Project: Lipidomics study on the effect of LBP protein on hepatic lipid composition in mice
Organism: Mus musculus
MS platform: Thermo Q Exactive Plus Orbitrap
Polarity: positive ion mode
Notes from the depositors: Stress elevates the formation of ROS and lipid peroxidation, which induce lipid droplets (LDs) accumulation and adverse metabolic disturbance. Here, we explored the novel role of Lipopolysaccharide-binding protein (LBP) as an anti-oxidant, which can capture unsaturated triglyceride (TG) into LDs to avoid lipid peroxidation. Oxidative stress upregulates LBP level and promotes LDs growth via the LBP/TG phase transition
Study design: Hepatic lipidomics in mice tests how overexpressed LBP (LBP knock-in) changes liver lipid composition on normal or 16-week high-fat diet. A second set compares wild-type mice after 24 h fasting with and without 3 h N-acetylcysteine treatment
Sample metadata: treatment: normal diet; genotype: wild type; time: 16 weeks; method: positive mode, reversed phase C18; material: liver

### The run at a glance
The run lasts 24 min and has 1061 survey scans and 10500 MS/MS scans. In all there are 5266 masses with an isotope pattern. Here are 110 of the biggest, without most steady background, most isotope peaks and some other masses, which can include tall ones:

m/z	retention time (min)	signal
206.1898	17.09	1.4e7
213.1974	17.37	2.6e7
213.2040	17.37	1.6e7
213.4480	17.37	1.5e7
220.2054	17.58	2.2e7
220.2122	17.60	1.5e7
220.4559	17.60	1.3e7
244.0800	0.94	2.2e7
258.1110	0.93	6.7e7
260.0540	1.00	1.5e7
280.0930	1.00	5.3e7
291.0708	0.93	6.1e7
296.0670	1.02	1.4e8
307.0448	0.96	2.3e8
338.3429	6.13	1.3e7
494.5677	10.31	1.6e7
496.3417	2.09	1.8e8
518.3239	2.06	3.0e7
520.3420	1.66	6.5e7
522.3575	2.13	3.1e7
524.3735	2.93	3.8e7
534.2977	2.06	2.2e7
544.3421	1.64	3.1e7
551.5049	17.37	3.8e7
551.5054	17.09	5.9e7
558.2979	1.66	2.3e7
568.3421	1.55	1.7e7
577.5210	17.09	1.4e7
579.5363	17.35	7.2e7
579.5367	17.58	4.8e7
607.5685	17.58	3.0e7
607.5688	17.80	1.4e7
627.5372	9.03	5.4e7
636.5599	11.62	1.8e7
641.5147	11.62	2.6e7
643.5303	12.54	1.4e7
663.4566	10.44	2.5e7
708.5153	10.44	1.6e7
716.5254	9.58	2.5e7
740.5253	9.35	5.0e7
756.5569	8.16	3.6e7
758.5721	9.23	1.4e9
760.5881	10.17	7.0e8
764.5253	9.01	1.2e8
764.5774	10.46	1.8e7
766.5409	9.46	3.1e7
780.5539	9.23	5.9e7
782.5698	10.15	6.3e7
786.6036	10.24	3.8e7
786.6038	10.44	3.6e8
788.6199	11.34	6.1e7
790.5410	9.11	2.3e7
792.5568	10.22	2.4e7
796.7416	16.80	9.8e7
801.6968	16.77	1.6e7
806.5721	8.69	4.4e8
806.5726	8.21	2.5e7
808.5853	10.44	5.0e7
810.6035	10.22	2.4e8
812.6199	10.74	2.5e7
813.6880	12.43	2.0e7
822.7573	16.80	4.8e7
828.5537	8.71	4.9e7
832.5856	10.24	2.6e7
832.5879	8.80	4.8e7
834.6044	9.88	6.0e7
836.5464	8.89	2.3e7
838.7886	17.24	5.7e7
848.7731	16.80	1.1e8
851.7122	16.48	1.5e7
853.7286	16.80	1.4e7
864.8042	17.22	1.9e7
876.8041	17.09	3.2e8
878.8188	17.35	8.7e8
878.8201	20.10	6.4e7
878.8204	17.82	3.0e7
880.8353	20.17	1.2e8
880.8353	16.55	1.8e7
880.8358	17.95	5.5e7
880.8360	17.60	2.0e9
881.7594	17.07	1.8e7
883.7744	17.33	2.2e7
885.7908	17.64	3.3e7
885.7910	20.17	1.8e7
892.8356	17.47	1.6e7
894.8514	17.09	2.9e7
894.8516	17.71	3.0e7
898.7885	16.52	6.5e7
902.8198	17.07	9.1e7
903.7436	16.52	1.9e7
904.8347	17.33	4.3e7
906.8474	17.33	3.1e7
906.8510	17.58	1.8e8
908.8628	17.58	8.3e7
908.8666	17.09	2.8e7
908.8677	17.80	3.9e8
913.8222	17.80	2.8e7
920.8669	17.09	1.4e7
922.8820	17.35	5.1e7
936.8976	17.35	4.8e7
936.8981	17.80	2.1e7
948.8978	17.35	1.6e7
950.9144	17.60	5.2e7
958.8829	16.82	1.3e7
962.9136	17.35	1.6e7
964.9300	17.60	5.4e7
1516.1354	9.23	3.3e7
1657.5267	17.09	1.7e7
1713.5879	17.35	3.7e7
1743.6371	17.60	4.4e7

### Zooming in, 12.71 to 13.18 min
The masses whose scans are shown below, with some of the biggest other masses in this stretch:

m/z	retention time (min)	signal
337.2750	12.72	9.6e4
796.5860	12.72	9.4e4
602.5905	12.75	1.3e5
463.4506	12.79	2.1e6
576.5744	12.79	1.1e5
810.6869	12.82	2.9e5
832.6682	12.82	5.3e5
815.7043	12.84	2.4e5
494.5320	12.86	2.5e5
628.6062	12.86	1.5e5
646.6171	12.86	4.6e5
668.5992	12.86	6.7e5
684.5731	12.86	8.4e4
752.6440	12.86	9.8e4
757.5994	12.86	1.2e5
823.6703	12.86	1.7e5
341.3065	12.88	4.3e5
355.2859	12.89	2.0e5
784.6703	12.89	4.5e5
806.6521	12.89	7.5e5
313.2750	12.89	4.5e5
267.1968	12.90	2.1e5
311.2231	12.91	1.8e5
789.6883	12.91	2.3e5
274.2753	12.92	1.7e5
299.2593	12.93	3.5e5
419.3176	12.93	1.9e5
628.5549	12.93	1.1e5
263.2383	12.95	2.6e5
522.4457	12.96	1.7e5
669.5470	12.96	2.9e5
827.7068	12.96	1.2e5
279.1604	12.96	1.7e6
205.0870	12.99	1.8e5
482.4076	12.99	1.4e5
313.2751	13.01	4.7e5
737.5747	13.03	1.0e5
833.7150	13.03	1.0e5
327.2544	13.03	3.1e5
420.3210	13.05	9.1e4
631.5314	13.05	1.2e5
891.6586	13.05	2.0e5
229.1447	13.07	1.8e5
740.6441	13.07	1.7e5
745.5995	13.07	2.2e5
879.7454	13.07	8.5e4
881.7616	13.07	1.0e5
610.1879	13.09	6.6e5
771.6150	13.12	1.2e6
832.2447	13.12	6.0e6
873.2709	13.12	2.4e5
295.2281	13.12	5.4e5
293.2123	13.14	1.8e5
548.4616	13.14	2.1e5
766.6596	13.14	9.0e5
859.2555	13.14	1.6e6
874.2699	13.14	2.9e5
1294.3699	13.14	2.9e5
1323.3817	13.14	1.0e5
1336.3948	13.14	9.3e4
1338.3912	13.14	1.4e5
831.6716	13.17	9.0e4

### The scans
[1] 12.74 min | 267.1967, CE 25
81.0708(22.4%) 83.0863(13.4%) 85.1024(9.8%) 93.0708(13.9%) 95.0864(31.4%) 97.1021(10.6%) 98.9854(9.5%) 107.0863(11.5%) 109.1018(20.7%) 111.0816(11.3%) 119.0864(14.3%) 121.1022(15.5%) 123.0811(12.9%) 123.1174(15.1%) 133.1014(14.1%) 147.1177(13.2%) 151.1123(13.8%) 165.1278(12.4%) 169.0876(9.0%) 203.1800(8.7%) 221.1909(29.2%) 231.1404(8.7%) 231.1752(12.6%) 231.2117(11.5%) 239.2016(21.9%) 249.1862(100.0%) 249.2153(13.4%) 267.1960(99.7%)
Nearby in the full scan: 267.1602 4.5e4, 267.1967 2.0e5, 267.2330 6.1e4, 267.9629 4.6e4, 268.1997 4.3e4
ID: Level 3: related to FA 18:2;O, with -C2H6 (-30.0470 Da). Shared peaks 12, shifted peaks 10. So [M+H]+ of C16H26O3. Treat the relationship as a lead only.
Assigned peaks:
267.1960: C16H27O3+ (precursor)
249.1862: C16H25O2+ (loss of H2O)
221.1909: C15H25O+ (loss of CH2O2)
165.1278: C11H17O+
151.1123: C10H15O+
147.1177: C11H15+
133.1014: C10H13+
123.1174: C9H15+
123.0811: C8H11O+
121.1022: C9H13+
119.0864: C9H11+
111.0816: C7H11O+
109.1018: C8H13+
107.0863: C8H11+
97.1021: C7H13+
95.0864: C7H11+
93.0708: C7H9+
83.0863: C6H11+
81.0708: C6H9+

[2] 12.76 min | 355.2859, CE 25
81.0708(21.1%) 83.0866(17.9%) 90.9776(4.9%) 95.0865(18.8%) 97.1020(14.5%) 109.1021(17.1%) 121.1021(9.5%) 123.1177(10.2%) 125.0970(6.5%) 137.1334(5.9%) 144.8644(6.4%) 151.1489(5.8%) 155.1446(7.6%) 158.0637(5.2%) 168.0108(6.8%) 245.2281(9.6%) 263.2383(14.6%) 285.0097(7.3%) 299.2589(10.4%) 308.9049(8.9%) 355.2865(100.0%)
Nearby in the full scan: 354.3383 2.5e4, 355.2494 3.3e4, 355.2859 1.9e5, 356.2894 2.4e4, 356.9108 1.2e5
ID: Ion formula C21H39O4+; adduct and structure open.
Assigned peaks:
355.2865: C21H39O4+ (precursor)
263.2383: C18H31O+ (loss of C3H8O3)
245.2281: C18H29+
155.1446: C10H19O+
151.1489: C11H19+
137.1334: C10H17+
125.0970: C8H13O+
123.1177: C9H15+
121.1021: C9H13+
109.1021: C8H13+
97.1020: C7H13+
95.0865: C7H11+
83.0866: C6H11+
81.0708: C6H9+

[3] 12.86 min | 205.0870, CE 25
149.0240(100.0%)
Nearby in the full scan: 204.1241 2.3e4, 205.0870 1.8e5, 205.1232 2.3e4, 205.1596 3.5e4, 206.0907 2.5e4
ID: Ion formula C12H13O3+; adduct and structure open.
Possible structures for C12H14O4 [M+H-H2O]+ (probability):
Diethyl phthalate, CCOC(=O)c1ccccc1C(=O)OCC (0.27)
Monobutyl phthalate, CCCCOC(=O)c1ccccc1C(=O)O (0.03)
something else (0.70)
Assigned peaks:
149.0240: C8H5O3+ (loss of C4H8)

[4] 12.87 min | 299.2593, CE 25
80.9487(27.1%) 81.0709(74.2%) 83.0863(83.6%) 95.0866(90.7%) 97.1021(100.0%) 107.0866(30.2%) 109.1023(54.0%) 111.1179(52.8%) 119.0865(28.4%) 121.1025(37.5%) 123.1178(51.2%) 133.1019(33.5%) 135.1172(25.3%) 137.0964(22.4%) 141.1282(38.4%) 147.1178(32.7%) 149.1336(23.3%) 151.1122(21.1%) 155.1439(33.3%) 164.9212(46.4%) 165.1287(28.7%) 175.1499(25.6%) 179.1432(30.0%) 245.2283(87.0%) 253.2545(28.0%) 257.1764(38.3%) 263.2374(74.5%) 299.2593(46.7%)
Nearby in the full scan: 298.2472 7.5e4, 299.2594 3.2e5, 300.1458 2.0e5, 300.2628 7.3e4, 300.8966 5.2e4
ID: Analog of FA 18:2; mass difference +18.0106, +H2O. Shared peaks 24, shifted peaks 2. That gives C18H35O3+. The link is tentative.
Assigned peaks:
299.2593: C18H35O3+ (precursor)
245.2283: C18H29+ (loss of 3 H2O)
155.1439: C10H19O+
151.1122: C10H15O+
149.1336: C11H17+
147.1178: C11H15+
141.1282: C9H17O+
137.0964: C9H13O+
135.1172: C10H15+
133.1019: C10H13+
123.1178: C9H15+
121.1025: C9H13+
119.0865: C9H11+
111.1179: C8H15+
109.1023: C8H13+
107.0866: C8H11+
97.1021: C7H13+
95.0866: C7H11+
83.0863: C6H11+
81.0709: C6H9+

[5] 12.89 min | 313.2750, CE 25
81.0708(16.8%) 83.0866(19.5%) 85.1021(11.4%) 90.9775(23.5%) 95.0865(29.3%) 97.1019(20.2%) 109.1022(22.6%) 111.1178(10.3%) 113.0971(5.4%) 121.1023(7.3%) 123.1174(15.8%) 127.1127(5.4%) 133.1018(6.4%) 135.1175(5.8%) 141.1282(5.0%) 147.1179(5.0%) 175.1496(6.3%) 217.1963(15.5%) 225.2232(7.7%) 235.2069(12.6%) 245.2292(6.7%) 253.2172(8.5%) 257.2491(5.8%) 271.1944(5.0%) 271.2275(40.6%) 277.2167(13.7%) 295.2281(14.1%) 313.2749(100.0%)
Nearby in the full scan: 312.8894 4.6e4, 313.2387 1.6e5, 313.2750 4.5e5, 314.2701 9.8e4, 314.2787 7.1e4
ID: Ion formula C19H37O3+; adduct and structure open. May be an in-source fragment.
Assigned peaks:
313.2749: C19H37O3+ (precursor)
257.2491: C16H33O2+ (loss of C3H4O)
245.2292: C18H29+
235.2069: C16H27O+
225.2232: C15H29O+ (loss of C4H8O2)
217.1963: C16H25+
147.1179: C11H15+
141.1282: C9H17O+
135.1175: C10H15+
133.1018: C10H13+
127.1127: C8H15O+
123.1174: C9H15+
121.1023: C9H13+
113.0971: C7H13O+
111.1178: C8H15+
109.1022: C8H13+
97.1019: C7H13+
95.0865: C7H11+
85.1021: C6H13+
83.0866: C6H11+
81.0708: C6H9+

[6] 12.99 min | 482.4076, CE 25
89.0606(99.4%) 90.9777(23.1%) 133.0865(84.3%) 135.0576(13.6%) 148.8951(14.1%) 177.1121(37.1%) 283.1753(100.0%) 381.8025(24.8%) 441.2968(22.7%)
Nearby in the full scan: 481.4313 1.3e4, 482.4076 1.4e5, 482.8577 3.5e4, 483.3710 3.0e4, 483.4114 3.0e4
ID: Ion formula probably C25H56NO7+. The call may need more than this one scan.

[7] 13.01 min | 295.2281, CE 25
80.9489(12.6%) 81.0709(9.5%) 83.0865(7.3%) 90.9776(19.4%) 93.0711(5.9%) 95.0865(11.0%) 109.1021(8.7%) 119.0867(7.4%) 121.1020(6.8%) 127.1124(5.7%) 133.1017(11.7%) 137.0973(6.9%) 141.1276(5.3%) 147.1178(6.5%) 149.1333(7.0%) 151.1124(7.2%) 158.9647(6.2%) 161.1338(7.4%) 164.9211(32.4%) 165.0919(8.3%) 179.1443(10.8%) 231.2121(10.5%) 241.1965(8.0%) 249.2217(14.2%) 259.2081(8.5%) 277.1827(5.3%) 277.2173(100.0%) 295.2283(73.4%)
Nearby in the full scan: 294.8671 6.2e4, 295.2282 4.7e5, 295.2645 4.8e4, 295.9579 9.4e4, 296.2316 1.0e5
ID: Ion formula C18H31O3+; adduct and structure open.

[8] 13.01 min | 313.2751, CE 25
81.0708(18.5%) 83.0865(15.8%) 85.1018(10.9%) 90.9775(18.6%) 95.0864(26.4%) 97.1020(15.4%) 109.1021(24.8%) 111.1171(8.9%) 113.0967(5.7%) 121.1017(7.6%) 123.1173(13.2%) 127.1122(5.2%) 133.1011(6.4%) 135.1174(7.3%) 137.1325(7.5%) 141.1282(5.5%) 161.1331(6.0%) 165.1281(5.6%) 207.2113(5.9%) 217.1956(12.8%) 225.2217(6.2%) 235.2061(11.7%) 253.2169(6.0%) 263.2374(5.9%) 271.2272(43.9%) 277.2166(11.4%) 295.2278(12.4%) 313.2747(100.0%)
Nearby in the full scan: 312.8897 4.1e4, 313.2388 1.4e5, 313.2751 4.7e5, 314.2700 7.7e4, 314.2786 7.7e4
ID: Ion formula C19H37O3+; adduct and structure open. May be an in-source fragment.
Assigned peaks:
313.2747: C19H37O3+ (precursor)
165.1281: C11H17O+
161.1331: C12H17+
141.1282: C9H17O+
135.1174: C10H15+
127.1122: C8H15O+
123.1173: C9H15+
121.1017: C9H13+
113.0967: C7H13O+
111.1171: C8H15+
109.1021: C8H13+
97.1020: C7H13+
95.0864: C7H11+
85.1018: C6H13+
83.0865: C6H11+
81.0708: C6H9+

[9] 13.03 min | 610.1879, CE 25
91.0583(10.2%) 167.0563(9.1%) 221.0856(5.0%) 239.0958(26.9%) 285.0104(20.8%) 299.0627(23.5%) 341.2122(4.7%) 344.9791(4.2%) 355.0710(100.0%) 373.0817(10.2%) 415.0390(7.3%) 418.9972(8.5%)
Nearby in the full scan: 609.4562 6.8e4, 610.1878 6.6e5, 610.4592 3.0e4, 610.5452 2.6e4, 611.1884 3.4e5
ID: Likely siloxane background ion.

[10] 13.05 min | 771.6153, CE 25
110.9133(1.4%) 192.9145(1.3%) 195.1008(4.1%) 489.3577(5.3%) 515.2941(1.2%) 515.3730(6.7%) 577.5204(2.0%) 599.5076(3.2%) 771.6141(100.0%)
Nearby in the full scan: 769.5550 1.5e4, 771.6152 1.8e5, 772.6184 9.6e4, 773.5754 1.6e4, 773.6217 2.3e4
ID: Ion formula probably C46H84NaO7+.
Assigned peaks:
771.6141: C46H84NaO7+ (precursor)
577.5204: C35H70NaO4+
515.3730: C30H52NaO5+
489.3577: C28H50NaO5+
195.1008: C9H16NaO3+

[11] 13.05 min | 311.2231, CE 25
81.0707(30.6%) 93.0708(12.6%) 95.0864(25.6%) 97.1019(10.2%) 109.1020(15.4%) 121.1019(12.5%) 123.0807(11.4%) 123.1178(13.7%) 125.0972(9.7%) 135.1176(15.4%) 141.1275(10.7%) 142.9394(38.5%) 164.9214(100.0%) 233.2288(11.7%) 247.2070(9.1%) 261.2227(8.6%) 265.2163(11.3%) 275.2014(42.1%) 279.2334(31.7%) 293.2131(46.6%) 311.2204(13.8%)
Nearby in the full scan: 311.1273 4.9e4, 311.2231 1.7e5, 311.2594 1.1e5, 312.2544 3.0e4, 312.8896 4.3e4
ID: Ion formula C18H31O4+; adduct and structure open. The spectrum may be mixed.

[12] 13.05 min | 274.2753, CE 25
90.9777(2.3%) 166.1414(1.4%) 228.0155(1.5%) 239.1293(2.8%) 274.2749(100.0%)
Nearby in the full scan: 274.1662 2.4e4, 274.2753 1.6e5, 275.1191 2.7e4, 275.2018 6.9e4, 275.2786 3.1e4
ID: Ion formula probably C16H36NO2+.

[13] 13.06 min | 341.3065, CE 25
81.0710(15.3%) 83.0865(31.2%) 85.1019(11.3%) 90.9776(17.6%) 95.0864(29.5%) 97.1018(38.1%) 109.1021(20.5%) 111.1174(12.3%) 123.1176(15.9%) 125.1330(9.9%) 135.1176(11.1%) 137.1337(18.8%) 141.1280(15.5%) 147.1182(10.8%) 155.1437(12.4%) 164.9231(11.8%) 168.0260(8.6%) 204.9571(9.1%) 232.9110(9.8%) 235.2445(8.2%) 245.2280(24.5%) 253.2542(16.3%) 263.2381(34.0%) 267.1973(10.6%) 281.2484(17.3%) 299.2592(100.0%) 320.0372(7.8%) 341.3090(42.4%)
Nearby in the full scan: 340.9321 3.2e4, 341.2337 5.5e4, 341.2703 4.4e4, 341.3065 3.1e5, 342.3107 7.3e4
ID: Ion C21H41O3+, likely [M+H]+ of C21H40O3; structure open.
Assigned peaks:
341.3090: C21H41O3+ (precursor)
263.2381: C18H31O+
253.2542: C17H33O+ (loss of C4H8O2)
245.2280: C18H29+
235.2445: C17H31+
155.1437: C10H19O+
147.1182: C11H15+
141.1280: C9H17O+
137.1337: C10H17+
135.1176: C10H15+
125.1330: C9H17+
123.1176: C9H15+
111.1174: C8H15+
109.1021: C8H13+
97.1018: C7H13+
95.0864: C7H11+
85.1019: C6H13+
83.0865: C6H11+
81.0710: C6H9+

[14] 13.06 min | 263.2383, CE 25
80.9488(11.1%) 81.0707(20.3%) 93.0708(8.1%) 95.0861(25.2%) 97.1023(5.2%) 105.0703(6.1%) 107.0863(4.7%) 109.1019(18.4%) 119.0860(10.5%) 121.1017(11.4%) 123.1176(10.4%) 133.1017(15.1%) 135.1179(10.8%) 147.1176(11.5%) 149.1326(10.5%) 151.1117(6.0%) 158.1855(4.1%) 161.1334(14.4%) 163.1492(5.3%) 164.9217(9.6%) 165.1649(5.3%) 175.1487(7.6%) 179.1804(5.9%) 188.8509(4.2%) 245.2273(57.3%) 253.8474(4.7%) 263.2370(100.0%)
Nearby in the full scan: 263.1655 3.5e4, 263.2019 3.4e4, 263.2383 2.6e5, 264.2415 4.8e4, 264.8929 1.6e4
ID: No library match. Formula: undetermined. Low-mass fragments fit 165.1649 C12H21+, 163.1492 C12H19+, 161.1334 C12H17+, 147.1176 C11H15+, 135.1179 C10H15+, 133.1017 C10H13+, 123.1176 C9H15+, 121.1017 C9H13+, 119.0860 C9H11+, 109.1019 C8H13+, 107.0863 C8H11+, 105.0703 C8H9+, 97.1023 C7H13+, 95.0861 C7H11+, 93.0708 C7H9+, 81.0707 C6H9+.

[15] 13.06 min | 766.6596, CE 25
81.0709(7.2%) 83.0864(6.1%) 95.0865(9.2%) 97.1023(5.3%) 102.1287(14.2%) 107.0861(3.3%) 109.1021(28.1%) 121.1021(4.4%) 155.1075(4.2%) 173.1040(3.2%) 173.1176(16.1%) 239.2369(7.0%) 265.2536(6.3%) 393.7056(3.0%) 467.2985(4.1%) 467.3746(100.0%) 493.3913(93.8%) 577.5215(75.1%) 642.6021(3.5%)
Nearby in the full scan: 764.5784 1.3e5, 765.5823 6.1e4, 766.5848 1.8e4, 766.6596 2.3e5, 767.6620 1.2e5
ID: Ion formula C46H88NO7+; adduct and structure open. Class: Glycerolipids.
Assigned peaks:
577.5215: C37H69O4+
493.3913: C30H53O5+
155.1075: C9H15O2+
121.1021: C9H13+
109.1021: C8H13+
97.1023: C7H13+
95.0865: C7H11+
83.0864: C6H11+
81.0709: C6H9+

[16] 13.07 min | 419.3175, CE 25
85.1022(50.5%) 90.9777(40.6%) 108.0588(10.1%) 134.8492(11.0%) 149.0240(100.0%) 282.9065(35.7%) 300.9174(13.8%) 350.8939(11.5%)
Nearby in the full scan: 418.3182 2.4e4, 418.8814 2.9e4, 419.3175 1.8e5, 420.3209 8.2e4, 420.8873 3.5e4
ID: Tentatively Diisononyl phthalate, CC(C)CCCCCCOC(=O)c1ccccc1C(=O)OCCCCCCC(C)C or a related isomer (C26H42O4, [M+H]+). This scan alone may not settle the call.
Possible structures for C26H42O4 [M+H]+ (probability):
Diisononyl phthalate, CC(C)CCCCCCOC(=O)c1ccccc1C(=O)OCCCCCCC(C)C (0.27)
bis(4,5-dimethylheptyl) benzene-1,2-dicarboxylate, CCC(C)C(C)CCCOC(=O)c1ccccc1C(=O)OCCCC(C)C(C)CC (0.05)
Octyl decyl phthalate, CCCCCCCCCCOC(=O)c1ccccc1C(=O)OCCCCCCCC (0.04)
Dinonyl phthalate, CCCCCCCCCOC(=O)c1ccccc1C(=O)OCCCCCCCCC (0.03)
bis(2-ethylheptyl) benzene-1,2-dicarboxylate, CCCCCC(CC)COC(=O)c1ccccc1C(=O)OCC(CC)CCCCC (0.03)
something else (0.58)
Assigned peaks:
149.0240: C8H5O3+
108.0588: C7H8O+•
85.1022: C6H13+

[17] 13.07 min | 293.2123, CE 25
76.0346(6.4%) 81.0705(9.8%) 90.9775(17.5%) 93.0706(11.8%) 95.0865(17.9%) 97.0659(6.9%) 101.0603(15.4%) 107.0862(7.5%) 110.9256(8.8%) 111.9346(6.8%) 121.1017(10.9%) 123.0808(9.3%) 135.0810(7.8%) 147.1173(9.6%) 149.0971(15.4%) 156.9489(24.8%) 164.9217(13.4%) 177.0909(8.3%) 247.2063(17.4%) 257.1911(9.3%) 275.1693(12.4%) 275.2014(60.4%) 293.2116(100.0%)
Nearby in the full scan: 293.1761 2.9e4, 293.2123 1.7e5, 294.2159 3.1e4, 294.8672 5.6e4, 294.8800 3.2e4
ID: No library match. Formula: undetermined. Losses from the precursor: 2 H2O to 257.1911. Low-mass fragments fit 149.0971 C10H13O+, 121.1017 C9H13+, 107.0862 C8H11+, 101.0603 C5H9O2+, 97.0659 C6H9O+, 95.0865 C7H11+, 93.0706 C7H9+, 81.0705 C6H9+.

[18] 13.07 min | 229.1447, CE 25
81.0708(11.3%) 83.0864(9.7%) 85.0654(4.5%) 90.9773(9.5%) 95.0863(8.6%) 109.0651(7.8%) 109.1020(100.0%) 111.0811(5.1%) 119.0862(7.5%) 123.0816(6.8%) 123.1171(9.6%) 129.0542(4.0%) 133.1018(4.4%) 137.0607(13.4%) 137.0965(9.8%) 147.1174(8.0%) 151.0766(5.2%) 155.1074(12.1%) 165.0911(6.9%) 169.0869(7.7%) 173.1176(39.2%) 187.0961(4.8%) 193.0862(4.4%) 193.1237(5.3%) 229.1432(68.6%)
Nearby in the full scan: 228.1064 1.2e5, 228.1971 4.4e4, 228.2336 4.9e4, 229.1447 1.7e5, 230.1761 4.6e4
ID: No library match. Formula: undetermined. Low-mass fragments fit 123.0816 C8H11O+, 111.0811 C7H11O+, 109.1020 C8H13+, 95.0863 C7H11+, 83.0864 C6H11+, 81.0708 C6H9+.

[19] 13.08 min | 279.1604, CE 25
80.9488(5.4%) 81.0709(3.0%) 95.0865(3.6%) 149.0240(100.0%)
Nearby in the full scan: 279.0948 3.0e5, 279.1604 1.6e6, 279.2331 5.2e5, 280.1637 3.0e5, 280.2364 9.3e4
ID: Ion C16H23O4+, likely [M+H]+ of C16H22O4; structure open.
Assigned peaks:
149.0240: C8H5O3+

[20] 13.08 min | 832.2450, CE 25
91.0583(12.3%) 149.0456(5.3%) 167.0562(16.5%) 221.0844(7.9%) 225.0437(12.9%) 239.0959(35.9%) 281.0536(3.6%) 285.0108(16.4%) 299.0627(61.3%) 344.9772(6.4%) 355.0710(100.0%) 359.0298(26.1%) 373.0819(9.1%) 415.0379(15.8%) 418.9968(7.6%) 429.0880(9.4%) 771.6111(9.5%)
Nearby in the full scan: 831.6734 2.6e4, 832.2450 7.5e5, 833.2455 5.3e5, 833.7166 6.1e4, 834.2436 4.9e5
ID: Likely siloxane background ion.

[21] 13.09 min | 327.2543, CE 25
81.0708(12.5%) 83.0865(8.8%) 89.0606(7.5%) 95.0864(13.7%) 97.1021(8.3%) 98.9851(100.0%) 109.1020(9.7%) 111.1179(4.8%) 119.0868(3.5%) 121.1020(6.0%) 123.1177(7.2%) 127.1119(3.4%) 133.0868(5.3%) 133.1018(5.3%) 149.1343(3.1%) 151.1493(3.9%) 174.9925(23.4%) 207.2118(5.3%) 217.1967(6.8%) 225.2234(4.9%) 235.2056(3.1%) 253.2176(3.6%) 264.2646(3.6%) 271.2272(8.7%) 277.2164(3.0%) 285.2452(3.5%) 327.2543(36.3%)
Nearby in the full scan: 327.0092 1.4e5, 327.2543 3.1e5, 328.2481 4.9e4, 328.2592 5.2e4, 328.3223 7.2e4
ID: Ion formula C19H35O4+; adduct and structure open. This scan alone may not settle the call. Some main peaks are unassigned, so the spectrum may be mixed.

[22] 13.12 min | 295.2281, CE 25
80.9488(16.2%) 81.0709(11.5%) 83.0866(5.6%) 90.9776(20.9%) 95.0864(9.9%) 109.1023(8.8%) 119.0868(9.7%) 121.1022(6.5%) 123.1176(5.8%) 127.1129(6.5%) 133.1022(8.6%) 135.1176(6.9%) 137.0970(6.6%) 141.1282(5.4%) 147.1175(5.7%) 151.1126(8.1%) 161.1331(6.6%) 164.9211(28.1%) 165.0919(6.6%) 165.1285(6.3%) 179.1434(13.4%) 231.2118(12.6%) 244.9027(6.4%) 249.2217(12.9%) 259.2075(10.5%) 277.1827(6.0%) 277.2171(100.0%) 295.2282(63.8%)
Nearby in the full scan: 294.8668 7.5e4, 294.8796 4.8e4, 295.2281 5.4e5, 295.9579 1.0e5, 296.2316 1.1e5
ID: Ion formula C18H31O3+; adduct and structure open.

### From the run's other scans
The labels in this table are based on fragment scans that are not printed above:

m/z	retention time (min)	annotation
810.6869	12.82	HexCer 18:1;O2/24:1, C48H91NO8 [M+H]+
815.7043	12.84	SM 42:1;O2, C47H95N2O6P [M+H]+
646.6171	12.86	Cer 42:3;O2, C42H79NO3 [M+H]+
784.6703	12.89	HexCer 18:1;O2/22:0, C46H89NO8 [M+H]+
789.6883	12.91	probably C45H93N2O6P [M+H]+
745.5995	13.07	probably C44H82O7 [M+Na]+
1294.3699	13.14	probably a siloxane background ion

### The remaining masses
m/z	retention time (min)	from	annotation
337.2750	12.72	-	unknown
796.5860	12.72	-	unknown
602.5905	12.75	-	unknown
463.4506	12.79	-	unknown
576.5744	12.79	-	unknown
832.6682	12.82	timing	probably [M+Na]+ of the molecule that gives 810.6869 (HexCer 18:1;O2/24:1)
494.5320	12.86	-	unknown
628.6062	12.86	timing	probably [M+H-H2O]+ of the molecule that gives 646.6171 (Cer 42:3;O2)
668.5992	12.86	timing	probably [M+Na]+ of the molecule that gives 646.6171 (Cer 42:3;O2)
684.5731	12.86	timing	probably [M+K]+ of the molecule that gives 646.6171 (Cer 42:3;O2)
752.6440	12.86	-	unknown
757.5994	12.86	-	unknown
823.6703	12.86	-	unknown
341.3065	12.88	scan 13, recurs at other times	probably C21H40O3 [M+H]+ (perhaps background, or a peak's tail)
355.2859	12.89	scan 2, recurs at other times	C21H39O4+ (perhaps background, or a peak's tail)
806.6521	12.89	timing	probably [M+Na]+ of the molecule that gives 784.6703 (HexCer 18:1;O2/22:0)
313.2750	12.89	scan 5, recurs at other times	C19H37O3+ (perhaps background, or a peak's tail)
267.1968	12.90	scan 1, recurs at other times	probably C16H26O3 [M+H]+ (perhaps background, or a peak's tail)
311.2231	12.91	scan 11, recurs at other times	probably C18H31O4+ (the spectrum may be mixed) (perhaps background, or a peak's tail)
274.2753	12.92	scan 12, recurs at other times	tentatively C16H36NO2+ (perhaps background, or a peak's tail)
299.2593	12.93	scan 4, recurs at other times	C18H35O3+ (perhaps background, or a peak's tail)
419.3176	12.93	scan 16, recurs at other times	tentatively Diisononyl phthalate or an isomer, C26H42O4 [M+H]+, usually a lab contaminant (perhaps background, or a peak's tail)
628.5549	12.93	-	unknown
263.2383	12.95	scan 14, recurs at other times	unknown (perhaps background, or a peak's tail)
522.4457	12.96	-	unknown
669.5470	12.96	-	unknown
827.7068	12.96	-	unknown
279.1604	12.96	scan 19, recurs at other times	probably C16H22O4 [M+H]+ (perhaps background, or a peak's tail)
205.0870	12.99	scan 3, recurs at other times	C12H13O3+ (perhaps background, or a peak's tail)
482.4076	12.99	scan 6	tentatively C25H56NO7+
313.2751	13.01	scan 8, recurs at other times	C19H37O3+ (perhaps background, or a peak's tail)
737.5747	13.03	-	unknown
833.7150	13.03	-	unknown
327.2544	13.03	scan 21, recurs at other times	probably C19H35O4+ (the spectrum may be mixed) (perhaps background, or a peak's tail)
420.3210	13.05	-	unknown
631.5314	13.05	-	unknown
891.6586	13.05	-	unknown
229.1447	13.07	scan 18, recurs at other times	unknown (perhaps background, or a peak's tail)
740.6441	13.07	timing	probably [M+NH4]+ of the molecule that gives 745.5995 (C44H82O7)
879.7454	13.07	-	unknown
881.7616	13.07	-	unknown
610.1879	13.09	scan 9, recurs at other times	probably a siloxane background ion (perhaps background, or a peak's tail)
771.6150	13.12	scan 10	tentatively C46H84NaO7+
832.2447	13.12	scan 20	probably a siloxane background ion
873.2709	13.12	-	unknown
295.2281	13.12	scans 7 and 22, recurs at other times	probably C18H31O3+ (perhaps background, or a peak's tail)
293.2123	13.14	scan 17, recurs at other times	unknown (perhaps background, or a peak's tail)
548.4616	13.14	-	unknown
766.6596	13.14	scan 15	C46H88NO7+
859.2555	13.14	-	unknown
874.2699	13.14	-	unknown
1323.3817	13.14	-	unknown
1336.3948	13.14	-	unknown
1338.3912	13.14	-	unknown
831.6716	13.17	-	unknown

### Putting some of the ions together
- At 12.82 min, 2 masses probably come from one molecule, HexCer 18:1;O2/24:1 (C48H91NO8): 810.6869 [M+H]+ and 832.6682 [M+Na]+.
- At 12.86 min, 4 masses probably come from one molecule, Cer 42:3;O2 (C42H79NO3): 646.6171 [M+H]+, 668.5992 [M+Na]+, 684.5731 [M+K]+ and 628.6062 [M+H-H2O]+.
- At 12.89 min, 2 masses probably come from one molecule, HexCer 18:1;O2/22:0 (C46H89NO8): 784.6703 [M+H]+ and 806.6521 [M+Na]+.
- At 13.07 min, 2 masses probably come from one molecule, C44H82O7: 745.5995 [M+Na]+ and 740.6441 [M+NH4]+.